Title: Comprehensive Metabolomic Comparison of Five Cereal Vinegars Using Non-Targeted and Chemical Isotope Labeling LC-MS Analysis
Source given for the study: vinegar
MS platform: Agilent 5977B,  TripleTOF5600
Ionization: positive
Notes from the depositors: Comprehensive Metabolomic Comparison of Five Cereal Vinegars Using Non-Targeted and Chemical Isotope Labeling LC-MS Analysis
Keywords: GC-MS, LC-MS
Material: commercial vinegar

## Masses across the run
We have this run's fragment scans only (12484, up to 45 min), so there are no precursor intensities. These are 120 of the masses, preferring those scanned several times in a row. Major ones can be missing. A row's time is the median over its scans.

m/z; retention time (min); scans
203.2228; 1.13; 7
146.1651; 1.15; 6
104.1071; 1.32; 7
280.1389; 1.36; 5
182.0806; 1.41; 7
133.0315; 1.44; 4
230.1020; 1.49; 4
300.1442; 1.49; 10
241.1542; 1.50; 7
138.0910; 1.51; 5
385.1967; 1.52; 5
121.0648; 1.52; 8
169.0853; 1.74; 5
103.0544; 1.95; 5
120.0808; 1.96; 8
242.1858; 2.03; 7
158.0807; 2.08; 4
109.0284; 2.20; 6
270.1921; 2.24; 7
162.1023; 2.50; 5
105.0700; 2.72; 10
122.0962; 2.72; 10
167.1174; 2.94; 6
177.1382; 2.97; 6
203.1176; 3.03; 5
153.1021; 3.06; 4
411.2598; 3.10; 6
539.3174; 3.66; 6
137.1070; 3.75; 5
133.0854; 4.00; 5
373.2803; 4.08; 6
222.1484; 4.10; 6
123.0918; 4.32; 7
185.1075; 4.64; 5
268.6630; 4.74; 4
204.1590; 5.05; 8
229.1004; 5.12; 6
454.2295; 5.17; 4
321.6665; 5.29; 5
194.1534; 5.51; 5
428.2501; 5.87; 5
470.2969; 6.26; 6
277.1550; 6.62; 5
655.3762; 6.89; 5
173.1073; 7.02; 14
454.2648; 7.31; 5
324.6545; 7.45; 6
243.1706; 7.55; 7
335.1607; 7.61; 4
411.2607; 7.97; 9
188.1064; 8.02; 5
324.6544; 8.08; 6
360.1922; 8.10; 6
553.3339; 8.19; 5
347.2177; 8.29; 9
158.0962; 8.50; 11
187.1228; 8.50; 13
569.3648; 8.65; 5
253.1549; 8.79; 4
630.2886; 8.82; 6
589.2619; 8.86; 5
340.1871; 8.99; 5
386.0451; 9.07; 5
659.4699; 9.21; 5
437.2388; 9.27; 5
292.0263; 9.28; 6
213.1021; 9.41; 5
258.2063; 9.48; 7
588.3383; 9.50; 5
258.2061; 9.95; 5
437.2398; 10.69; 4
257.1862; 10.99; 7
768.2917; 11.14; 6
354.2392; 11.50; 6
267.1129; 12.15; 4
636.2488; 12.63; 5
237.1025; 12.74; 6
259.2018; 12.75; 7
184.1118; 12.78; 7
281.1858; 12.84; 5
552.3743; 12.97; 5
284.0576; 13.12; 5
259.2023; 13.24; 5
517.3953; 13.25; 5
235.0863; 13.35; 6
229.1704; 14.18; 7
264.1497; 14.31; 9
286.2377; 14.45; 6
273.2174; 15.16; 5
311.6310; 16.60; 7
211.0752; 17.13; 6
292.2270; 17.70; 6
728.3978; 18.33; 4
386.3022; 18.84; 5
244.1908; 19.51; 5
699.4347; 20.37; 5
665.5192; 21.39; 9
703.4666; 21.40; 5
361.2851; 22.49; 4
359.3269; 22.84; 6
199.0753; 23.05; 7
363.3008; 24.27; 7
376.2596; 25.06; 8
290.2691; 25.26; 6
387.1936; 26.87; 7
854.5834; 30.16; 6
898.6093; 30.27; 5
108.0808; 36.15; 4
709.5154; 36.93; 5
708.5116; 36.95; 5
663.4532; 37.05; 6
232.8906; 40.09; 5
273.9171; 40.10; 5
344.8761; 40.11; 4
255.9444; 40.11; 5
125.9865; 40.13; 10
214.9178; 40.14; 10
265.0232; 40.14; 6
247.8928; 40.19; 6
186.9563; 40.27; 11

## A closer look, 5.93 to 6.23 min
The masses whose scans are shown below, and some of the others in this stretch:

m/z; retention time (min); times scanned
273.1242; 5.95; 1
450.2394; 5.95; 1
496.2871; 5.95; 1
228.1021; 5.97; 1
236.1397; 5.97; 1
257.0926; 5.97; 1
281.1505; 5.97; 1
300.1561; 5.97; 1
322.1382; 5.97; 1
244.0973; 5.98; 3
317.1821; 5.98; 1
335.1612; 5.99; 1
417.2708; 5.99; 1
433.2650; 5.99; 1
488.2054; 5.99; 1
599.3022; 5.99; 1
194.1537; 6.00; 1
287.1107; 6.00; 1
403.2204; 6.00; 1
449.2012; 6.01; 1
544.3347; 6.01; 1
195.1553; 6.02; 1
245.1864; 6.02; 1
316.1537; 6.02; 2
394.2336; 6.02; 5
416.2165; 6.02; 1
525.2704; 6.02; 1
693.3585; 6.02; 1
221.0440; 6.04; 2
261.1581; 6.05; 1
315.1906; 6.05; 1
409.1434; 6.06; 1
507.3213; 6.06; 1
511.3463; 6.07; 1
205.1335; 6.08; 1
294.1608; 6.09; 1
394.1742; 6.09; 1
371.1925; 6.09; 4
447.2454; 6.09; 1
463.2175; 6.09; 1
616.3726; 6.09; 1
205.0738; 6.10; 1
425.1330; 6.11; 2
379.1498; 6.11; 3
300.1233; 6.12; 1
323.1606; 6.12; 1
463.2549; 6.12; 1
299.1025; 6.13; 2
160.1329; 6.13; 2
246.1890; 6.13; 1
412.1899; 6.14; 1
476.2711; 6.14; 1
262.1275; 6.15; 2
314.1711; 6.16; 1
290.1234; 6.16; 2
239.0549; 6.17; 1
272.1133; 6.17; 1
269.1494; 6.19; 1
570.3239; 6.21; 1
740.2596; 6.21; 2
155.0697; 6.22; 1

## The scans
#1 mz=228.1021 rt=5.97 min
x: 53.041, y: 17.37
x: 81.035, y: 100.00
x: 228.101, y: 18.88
Best ion formula, uncertain: C14H14NO2+. This ion alone may not settle the call. Some main peaks are unassigned, so the spectrum may be mixed.

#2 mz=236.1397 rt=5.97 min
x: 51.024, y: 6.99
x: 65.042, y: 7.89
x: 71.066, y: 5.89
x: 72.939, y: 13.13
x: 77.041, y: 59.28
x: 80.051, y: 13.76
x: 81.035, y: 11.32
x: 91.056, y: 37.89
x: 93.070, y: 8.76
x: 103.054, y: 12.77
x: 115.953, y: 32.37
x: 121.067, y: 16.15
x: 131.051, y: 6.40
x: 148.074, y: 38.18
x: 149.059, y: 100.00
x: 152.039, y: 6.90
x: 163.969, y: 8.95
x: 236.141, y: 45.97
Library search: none. Formula: undetermined. Small ions: 103.054 C8H7+, 93.070 C7H9+, 80.051 C5H6N+.

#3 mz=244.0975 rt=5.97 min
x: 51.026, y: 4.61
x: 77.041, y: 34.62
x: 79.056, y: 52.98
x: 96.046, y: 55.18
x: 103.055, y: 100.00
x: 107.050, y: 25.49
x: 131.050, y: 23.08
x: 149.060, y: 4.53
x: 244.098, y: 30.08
Ion formula C14H14NO3+; adduct and structure open.
Peak formulas, by exact mass:
  244.098: C14H14NO3+ (precursor)
  149.060: C9H9O2+ loss of C5H5NO
  131.050: C9H7O+
  107.050: C7H7O+
  103.055: C8H7+

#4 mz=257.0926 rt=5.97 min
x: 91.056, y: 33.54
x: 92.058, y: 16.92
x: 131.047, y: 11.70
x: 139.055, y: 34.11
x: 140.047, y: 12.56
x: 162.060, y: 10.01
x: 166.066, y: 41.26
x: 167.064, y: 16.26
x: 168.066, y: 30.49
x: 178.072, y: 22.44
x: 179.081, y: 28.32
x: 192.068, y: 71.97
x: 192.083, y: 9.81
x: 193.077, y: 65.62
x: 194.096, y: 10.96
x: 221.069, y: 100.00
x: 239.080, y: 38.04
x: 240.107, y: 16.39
Likely formula C14H12N2O3 ([M+H]+, ion C14H13N2O3+).
Peak formulas, by exact mass:
  239.080: C14H11N2O2+ loss of H2O
  193.077: C13H9N2+ loss of CH2O2 + H2O
  192.068: C13H8N2+•
  168.066: C8H10NO3+ loss of C6H3N
  166.066: C12H8N+ loss of C2H5NO3
  140.047: C7H8O3+•
  139.055: C11H7+

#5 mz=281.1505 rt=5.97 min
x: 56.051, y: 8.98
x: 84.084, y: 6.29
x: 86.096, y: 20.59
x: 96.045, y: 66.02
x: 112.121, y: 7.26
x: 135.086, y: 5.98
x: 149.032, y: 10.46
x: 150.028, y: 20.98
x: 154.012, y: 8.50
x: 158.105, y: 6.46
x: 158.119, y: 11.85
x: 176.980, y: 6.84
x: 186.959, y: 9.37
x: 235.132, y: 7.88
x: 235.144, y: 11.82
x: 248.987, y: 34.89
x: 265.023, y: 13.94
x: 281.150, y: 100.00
Best ion formula, uncertain: C14H21N2O4+. This scan alone may not settle the call.

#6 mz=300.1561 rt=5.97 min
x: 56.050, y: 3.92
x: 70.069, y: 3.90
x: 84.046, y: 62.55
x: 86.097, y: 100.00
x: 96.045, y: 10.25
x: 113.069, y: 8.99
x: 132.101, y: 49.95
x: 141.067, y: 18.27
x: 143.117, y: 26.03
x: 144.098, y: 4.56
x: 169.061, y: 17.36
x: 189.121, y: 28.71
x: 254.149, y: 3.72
Likely formula C13H21N3O5 ([M+H]+, ion C13H22N3O5+). Class: Carboxylic acids and derivatives.
Chance of each structure for C13H21N3O5 [M+H]+:
  CC(C)CC(NC(=O)CNC(=O)C1CCC(=O)N1)C(=O)O (in silico), p=0.15
  other, p=0.85
Peak formulas, by exact mass:
  169.061: C7H9N2O3+
  143.117: C7H15N2O+
  132.101: C6H14NO2+
  96.045: C5H6NO+
  86.097: C5H12N+

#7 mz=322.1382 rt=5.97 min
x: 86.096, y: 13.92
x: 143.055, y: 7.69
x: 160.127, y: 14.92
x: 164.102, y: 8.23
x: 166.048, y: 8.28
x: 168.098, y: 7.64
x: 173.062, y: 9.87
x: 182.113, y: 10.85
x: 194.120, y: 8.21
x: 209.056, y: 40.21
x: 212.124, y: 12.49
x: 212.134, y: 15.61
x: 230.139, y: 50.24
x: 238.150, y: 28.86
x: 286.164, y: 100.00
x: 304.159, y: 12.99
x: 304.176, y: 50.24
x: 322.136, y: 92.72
Ion formula C13H21N3NaO5+; adduct and structure open. This ion alone may not settle the call.

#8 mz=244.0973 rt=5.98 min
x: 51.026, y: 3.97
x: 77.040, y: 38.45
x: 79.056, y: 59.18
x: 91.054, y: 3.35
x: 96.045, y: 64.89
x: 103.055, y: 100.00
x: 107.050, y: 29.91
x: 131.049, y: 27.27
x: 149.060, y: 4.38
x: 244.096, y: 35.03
Likely formula C14H13NO3 ([M+H]+, ion C14H14NO3+).
Peak formulas, by exact mass:
  244.096: C14H14NO3+ (precursor)
  149.060: C9H9O2+ loss of C5H5NO
  131.049: C9H7O+
  107.050: C7H7O+
  103.055: C8H7+
  96.045: C5H6NO+
  77.040: C6H5+

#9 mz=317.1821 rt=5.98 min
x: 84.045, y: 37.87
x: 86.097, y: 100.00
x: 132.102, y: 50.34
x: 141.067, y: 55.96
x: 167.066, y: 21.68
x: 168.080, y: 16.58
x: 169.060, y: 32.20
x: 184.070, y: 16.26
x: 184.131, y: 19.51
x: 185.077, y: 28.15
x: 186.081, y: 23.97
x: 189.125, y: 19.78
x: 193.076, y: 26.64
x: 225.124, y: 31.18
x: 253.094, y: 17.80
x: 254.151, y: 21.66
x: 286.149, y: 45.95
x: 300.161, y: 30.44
Best ion formula, uncertain: C13H25N4O5+.
Chance of each structure for C13H24N4O5 [M+H]+:
  Gln-Gly-Leu, CC(C)CC(NC(=O)CNC(=O)C(N)CCC(N)=O)C(=O)O, p=0.13
  Ala-Asn-Ile, CCC(C)C(NC(=O)C(CC(N)=O)NC(=O)C(C)N)C(=O)O, p=0.09
  Gly-Gln-Leu, CC(C)CC(NC(=O)C(CCC(N)=O)NC(=O)CN)C(=O)O, p=0.06
  other, p=0.72
Peak formulas, by exact mass:
  254.151: C12H20N3O3+ loss of CH5NO2
  225.124: C11H17N2O3+ loss of C2H8N2O2
  189.125: C8H17N2O3+
  169.060: C7H9N2O3+
  168.080: C12H10N+
  167.066: C4H11N2O5+
  141.067: C6H9N2O2+
  132.102: C6H14NO2+
  86.097: C5H12N+
  84.045: C4H6NO+

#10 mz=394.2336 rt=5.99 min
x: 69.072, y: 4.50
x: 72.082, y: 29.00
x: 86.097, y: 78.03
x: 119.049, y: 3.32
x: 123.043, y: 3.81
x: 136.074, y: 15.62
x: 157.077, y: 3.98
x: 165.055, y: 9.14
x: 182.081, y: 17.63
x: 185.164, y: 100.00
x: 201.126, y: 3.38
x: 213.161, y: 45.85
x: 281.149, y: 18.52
Likely formula C20H31N3O5 ([M+H]+, ion C20H32N3O5+). Class: Polypeptides.
Chance of each structure for C20H31N3O5 [M+H]+:
  Ile-Val-Tyr, CCC(C)C(N)C(=O)NC(C(=O)NC(Cc1ccc(O)cc1)C(=O)O)C(C)C, p=0.06
  Val-Ile-Tyr, CCC(C)C(NC(=O)C(N)C(C)C)C(=O)NC(Cc1ccc(O)cc1)C(=O)O, p=0.05
  other, p=0.89
Peak formulas, by exact mass:
  281.149: C14H21N2O4+
  213.161: C11H21N2O2+
  185.164: C10H21N2O+
  182.081: C9H12NO3+
  165.055: C9H9O3+
  86.097: C5H12N+
  72.082: C4H10N+

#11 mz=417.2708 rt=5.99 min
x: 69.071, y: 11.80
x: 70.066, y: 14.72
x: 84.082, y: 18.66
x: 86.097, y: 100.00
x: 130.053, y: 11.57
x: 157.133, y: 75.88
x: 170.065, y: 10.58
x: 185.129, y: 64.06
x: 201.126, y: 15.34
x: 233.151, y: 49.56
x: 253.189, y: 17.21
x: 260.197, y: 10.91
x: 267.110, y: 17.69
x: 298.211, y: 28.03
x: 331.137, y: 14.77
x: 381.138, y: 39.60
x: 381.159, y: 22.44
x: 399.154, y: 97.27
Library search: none. Formula: undetermined. Small ions: 86.097 C5H12N+, 70.066 C4H8N+, 69.071 C5H9+. Commonly read as 86.097 (leucine or isoleucine immonium), though other structures fit.

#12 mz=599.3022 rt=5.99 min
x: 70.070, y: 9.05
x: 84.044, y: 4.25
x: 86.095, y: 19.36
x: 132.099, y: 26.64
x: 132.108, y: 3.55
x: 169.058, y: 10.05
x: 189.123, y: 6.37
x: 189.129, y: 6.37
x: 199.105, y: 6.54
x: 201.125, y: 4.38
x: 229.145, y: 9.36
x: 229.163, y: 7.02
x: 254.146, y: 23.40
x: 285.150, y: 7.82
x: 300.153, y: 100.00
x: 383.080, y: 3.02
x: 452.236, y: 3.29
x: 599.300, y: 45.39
Likely formula C13H21N3O5 ([2M+H]+, ion C26H43N6O10+). This ion alone may not settle the call.
Peak formulas, by exact mass:
  599.300: C26H43N6O10+ (precursor)
  254.146: C7H20N5O5+
  201.125: C9H17N2O3+
  199.105: C4H15N4O5+
  189.123: C8H17N2O3+
  84.044: C4H6NO+

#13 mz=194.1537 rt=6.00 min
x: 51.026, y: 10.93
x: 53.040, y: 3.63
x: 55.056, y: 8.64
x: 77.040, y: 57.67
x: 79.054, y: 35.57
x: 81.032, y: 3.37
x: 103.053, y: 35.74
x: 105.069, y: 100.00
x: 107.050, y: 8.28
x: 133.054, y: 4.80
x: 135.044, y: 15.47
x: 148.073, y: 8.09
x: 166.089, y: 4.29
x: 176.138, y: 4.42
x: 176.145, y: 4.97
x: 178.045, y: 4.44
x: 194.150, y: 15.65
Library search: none. Formula: undetermined. Small ions: 107.050 C7H7O+, 79.054 C6H7+.

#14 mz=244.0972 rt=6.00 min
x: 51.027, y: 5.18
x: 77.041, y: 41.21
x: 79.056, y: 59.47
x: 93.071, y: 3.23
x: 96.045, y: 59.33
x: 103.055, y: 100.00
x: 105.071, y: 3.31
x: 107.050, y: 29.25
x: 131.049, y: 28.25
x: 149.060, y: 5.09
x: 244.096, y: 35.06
Likely formula C14H13NO3 ([M+H]+, ion C14H14NO3+).
Peak formulas, by exact mass:
  244.096: C14H14NO3+ (precursor)
  149.060: C9H9O2+ loss of C5H5NO
  131.049: C9H7O+
  107.050: C7H7O+
  103.055: C8H7+
  96.045: C5H6NO+

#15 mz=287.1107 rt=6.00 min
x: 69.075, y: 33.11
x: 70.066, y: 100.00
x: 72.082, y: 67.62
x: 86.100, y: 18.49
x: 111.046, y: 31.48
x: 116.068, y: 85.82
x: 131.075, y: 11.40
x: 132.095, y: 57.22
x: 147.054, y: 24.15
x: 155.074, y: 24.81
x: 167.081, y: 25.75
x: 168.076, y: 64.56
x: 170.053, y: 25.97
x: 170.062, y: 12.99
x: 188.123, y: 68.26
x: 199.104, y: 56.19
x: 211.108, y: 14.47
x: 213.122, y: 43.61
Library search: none. Formula: undetermined. Small ions: 72.082 C4H10N+, 70.066 C4H8N+. Commonly read as 70.066 (proline immonium), though other structures fit.

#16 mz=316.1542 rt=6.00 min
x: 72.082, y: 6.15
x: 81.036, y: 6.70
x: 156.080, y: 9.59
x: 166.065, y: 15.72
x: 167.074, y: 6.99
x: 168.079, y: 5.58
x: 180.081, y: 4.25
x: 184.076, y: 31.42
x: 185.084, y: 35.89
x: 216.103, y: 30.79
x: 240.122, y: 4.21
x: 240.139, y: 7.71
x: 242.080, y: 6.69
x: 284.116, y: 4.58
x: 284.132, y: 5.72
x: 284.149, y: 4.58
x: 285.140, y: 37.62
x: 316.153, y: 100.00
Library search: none. Formula: undetermined. Small ions: 72.082 C4H10N+.

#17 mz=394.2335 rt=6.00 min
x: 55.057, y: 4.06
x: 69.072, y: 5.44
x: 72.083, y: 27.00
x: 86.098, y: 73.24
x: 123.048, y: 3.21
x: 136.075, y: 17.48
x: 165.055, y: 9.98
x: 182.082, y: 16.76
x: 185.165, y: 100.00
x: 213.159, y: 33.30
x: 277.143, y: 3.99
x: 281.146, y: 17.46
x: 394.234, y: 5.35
[M+H]+ of C20H31N3O5; a weak lead is Leu-Val-Tyr, CC(C)CC(N)C(=O)NC(C(=O)NC(Cc1ccc(O)cc1)C(=O)O)C(C)C or something close to it. Class: Polypeptides.
Chance of each structure for C20H31N3O5 [M+H]+:
  Leu-Val-Tyr, CC(C)CC(N)C(=O)NC(C(=O)NC(Cc1ccc(O)cc1)C(=O)O)C(C)C, p=0.41
  Ile-Val-Tyr, CCC(C)C(N)C(=O)NC(C(=O)NC(Cc1ccc(O)cc1)C(=O)O)C(C)C, p=0.12
  other, p=0.47
Peak formulas, by exact mass:
  394.234: C20H32N3O5+ (precursor)
  213.159: C11H21N2O2+
  185.165: C10H21N2O+
  182.082: C9H12NO3+
  165.055: C9H9O3+
  136.075: C8H10NO+

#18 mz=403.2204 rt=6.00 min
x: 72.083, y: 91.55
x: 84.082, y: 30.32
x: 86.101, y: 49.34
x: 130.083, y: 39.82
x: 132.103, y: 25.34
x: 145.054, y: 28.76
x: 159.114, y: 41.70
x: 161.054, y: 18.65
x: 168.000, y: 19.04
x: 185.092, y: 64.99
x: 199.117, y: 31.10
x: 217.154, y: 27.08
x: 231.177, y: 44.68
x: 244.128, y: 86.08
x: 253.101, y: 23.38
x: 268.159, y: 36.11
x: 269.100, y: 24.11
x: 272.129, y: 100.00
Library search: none. Formula: undetermined. Small ions: 84.082 C5H10N+. Commonly read as 84.082 (lysine or pipecolate immonium), though other structures fit.

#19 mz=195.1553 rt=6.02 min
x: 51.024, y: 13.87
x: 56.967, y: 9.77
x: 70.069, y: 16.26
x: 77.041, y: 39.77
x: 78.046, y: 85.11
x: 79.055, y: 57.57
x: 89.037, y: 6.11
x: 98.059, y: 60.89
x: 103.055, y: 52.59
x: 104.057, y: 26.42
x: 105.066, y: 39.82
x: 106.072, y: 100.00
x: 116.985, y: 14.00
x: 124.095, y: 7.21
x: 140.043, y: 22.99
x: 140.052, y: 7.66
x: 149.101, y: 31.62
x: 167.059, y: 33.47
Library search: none. Formula: undetermined.

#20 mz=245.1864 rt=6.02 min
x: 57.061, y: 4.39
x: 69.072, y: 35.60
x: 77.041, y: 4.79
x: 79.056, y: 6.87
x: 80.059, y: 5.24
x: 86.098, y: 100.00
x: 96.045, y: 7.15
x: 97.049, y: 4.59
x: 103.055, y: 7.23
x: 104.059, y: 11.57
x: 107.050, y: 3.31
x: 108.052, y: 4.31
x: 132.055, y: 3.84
Ion formula C12H25N2O3+; adduct and structure open. This scan alone may not settle the call. Some main peaks are unassigned, so the spectrum may be mixed.

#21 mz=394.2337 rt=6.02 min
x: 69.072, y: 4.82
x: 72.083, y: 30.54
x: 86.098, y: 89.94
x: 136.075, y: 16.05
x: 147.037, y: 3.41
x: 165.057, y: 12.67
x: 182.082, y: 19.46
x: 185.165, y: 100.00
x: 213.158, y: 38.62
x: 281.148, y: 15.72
[M+H]+ of C20H31N3O5; a weak lead is Leu-Val-Tyr, CC(C)CC(N)C(=O)NC(C(=O)NC(Cc1ccc(O)cc1)C(=O)O)C(C)C or something close to it.
Chance of each structure for C20H31N3O5 [M+H]+:
  Leu-Val-Tyr, CC(C)CC(N)C(=O)NC(C(=O)NC(Cc1ccc(O)cc1)C(=O)O)C(C)C, p=0.41
  Ile-Val-Tyr, CCC(C)C(N)C(=O)NC(C(=O)NC(Cc1ccc(O)cc1)C(=O)O)C(C)C, p=0.12
  other, p=0.47
Peak formulas, by exact mass:
  281.148: C14H21N2O4+
  185.165: C10H21N2O+
  182.082: C9H12NO3+
  165.057: C12H7N+•
  136.075: C8H10NO+
  86.098: C5H12N+

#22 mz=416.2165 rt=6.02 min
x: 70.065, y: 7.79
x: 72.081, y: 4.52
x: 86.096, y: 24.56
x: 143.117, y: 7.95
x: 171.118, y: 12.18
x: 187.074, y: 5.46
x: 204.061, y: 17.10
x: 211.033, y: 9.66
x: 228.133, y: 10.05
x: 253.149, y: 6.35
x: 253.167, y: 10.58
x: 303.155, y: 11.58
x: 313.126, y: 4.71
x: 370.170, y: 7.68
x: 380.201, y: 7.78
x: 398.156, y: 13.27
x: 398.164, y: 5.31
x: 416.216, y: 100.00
[M+Na]+ of C20H31N3O5; a weak lead is Leu-Val-Tyr, CC(C)CC(N)C(=O)NC(C(=O)NC(Cc1ccc(O)cc1)C(=O)O)C(C)C or something close to it. Class: Polypeptides. This ion alone may not settle the call.
Peak formulas, by exact mass:
  416.216: C20H31N3NaO5+ (precursor)
  253.167: C15H22N2Na+
  211.033: C6H8N2NaO5+
  171.118: C13H15+
  143.117: C7H15N2O+
  86.096: C5H12N+
  72.081: C4H10N+
  70.065: C4H8N+

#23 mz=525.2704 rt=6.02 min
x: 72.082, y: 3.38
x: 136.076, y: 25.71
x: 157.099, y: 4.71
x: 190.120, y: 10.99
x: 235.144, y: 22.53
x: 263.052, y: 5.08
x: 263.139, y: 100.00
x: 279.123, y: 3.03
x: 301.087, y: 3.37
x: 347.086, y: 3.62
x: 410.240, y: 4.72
Ion formula C28H37N4O6+; adduct and structure open.
Peak formulas, by exact mass:
  263.139: C14H19N2O3+
  235.144: C13H19N2O2+
  136.076: C8H10NO+

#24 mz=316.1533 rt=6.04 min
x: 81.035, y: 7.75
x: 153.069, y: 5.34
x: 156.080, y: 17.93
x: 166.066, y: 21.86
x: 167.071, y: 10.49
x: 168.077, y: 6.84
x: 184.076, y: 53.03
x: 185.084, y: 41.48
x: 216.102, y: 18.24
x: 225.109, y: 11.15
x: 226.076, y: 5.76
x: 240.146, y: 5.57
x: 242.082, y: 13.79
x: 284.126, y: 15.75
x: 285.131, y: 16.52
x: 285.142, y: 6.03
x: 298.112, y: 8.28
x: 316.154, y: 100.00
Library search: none. Candidate ion formulas, none certain: C18H22NO4+, score 0.74. Assuming C18H22NO4+: fragments: 284.126 C17H18NO3+, 242.082 C14H12NO3+, 216.102 C13H14NO2+, 184.076 C12H10NO+, 166.066 C12H8N+, 153.069 C12H9+. Mass differences fit CH4O to 284.126.

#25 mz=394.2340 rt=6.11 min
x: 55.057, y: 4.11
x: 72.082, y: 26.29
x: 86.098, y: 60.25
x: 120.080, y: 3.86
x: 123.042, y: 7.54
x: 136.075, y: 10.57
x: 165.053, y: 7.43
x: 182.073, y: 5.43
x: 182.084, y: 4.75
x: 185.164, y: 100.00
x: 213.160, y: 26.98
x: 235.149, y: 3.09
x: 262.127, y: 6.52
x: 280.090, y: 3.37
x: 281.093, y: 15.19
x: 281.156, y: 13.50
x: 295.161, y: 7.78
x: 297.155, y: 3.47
Likely formula C20H31N3O5 ([M+H]+, ion C20H32N3O5+). Class: Polypeptides.
Chance of each structure for C20H31N3O5 [M+H]+:
  Ile-Val-Tyr, CCC(C)C(N)C(=O)NC(C(=O)NC(Cc1ccc(O)cc1)C(=O)O)C(C)C, p=0.06
  Val-Ile-Tyr, CCC(C)C(NC(=O)C(N)C(C)C)C(=O)NC(Cc1ccc(O)cc1)C(=O)O, p=0.05
  other, p=0.89
Peak formulas, by exact mass:
  213.160: C11H21N2O2+
  185.164: C10H21N2O+
  136.075: C8H10NO+

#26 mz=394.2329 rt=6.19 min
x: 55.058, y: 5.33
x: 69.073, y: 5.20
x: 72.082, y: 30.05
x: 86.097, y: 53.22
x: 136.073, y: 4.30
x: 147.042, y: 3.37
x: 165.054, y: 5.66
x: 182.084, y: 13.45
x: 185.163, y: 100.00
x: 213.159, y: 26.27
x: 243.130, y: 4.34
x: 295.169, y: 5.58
Ion formula C20H32N3O5+; adduct and structure open. Class: Polypeptides.
Peak formulas, by exact mass:
  213.159: C11H21N2O2+
  182.084: C12H10N2+•
  136.073: C3H10N3O3+
  86.097: C5H12N+
  72.082: C4H10N+

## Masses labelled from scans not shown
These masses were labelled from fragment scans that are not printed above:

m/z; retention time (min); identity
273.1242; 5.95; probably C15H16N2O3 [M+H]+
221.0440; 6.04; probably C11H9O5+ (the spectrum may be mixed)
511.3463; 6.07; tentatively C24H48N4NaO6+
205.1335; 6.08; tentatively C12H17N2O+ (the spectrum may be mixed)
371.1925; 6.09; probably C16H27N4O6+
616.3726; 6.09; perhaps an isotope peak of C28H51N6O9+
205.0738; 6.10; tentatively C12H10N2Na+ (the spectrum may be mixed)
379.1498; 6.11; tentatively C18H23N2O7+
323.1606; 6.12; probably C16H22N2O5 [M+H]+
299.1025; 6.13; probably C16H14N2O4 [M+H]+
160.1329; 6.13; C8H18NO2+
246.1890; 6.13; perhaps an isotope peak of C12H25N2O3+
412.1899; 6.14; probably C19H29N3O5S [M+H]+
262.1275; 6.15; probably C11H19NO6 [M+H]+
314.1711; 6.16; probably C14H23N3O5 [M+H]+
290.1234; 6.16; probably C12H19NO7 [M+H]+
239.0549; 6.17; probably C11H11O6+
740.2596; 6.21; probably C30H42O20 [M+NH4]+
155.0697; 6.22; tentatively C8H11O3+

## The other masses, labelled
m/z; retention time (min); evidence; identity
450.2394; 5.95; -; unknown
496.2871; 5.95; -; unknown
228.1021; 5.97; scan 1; tentatively C14H14NO2+ (the spectrum may be mixed)
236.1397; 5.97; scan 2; unknown
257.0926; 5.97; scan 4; probably C14H12N2O3 [M+H]+
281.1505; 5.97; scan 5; tentatively C14H21N2O4+
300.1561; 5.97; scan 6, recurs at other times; probably C13H21N3O5 [M+H]+ (perhaps background, or a peak's tail)
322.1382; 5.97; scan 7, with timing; probably [M+Na]+ of the molecule that gives 599.3022 (C13H21N3O5)
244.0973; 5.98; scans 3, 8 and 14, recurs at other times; probably C14H13NO3 [M+H]+ (perhaps background, or a peak's tail)
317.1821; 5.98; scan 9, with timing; probably [M+NH4]+ of the molecule that gives 599.3022 (C13H21N3O5)
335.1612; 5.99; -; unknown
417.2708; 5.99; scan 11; unknown
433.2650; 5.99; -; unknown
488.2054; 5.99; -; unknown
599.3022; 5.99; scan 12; probably C13H21N3O5 [2M+H]+
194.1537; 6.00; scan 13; unknown
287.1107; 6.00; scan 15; unknown
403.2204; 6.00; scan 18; unknown
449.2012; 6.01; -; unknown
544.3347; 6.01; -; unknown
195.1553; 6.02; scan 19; unknown
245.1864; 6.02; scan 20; probably C12H25N2O3+ (the spectrum may be mixed)
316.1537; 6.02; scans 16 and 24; unknown
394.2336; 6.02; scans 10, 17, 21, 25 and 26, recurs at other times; tentatively Leu-Val-Tyr or an isomer, C20H31N3O5 [M+H]+ (perhaps background, or a peak's tail)
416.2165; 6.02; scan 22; tentatively Leu-Val-Tyr or an isomer, C20H31N3O5 [M+Na]+
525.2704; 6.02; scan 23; C28H37N4O6+
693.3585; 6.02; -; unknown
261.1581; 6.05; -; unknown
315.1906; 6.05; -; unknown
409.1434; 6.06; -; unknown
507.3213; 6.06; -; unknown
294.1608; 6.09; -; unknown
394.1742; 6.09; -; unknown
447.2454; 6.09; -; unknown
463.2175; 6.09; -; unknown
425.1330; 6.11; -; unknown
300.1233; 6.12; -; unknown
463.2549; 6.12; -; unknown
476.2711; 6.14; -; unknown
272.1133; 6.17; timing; probably [M+H-H2O]+ of the molecule that gives 290.1234 (C12H19NO7)
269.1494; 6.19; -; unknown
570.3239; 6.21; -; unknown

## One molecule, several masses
- At 5.99 min, 3 masses probably come from one molecule, C13H21N3O5: 599.3022 [2M+H]+, 322.1382 [M+Na]+ and 317.1821 [M+NH4]+.
- At 6.16 min, 2 masses probably come from one molecule, C12H19NO7: 290.1234 [M+H]+ and 272.1133 [M+H-H2O]+.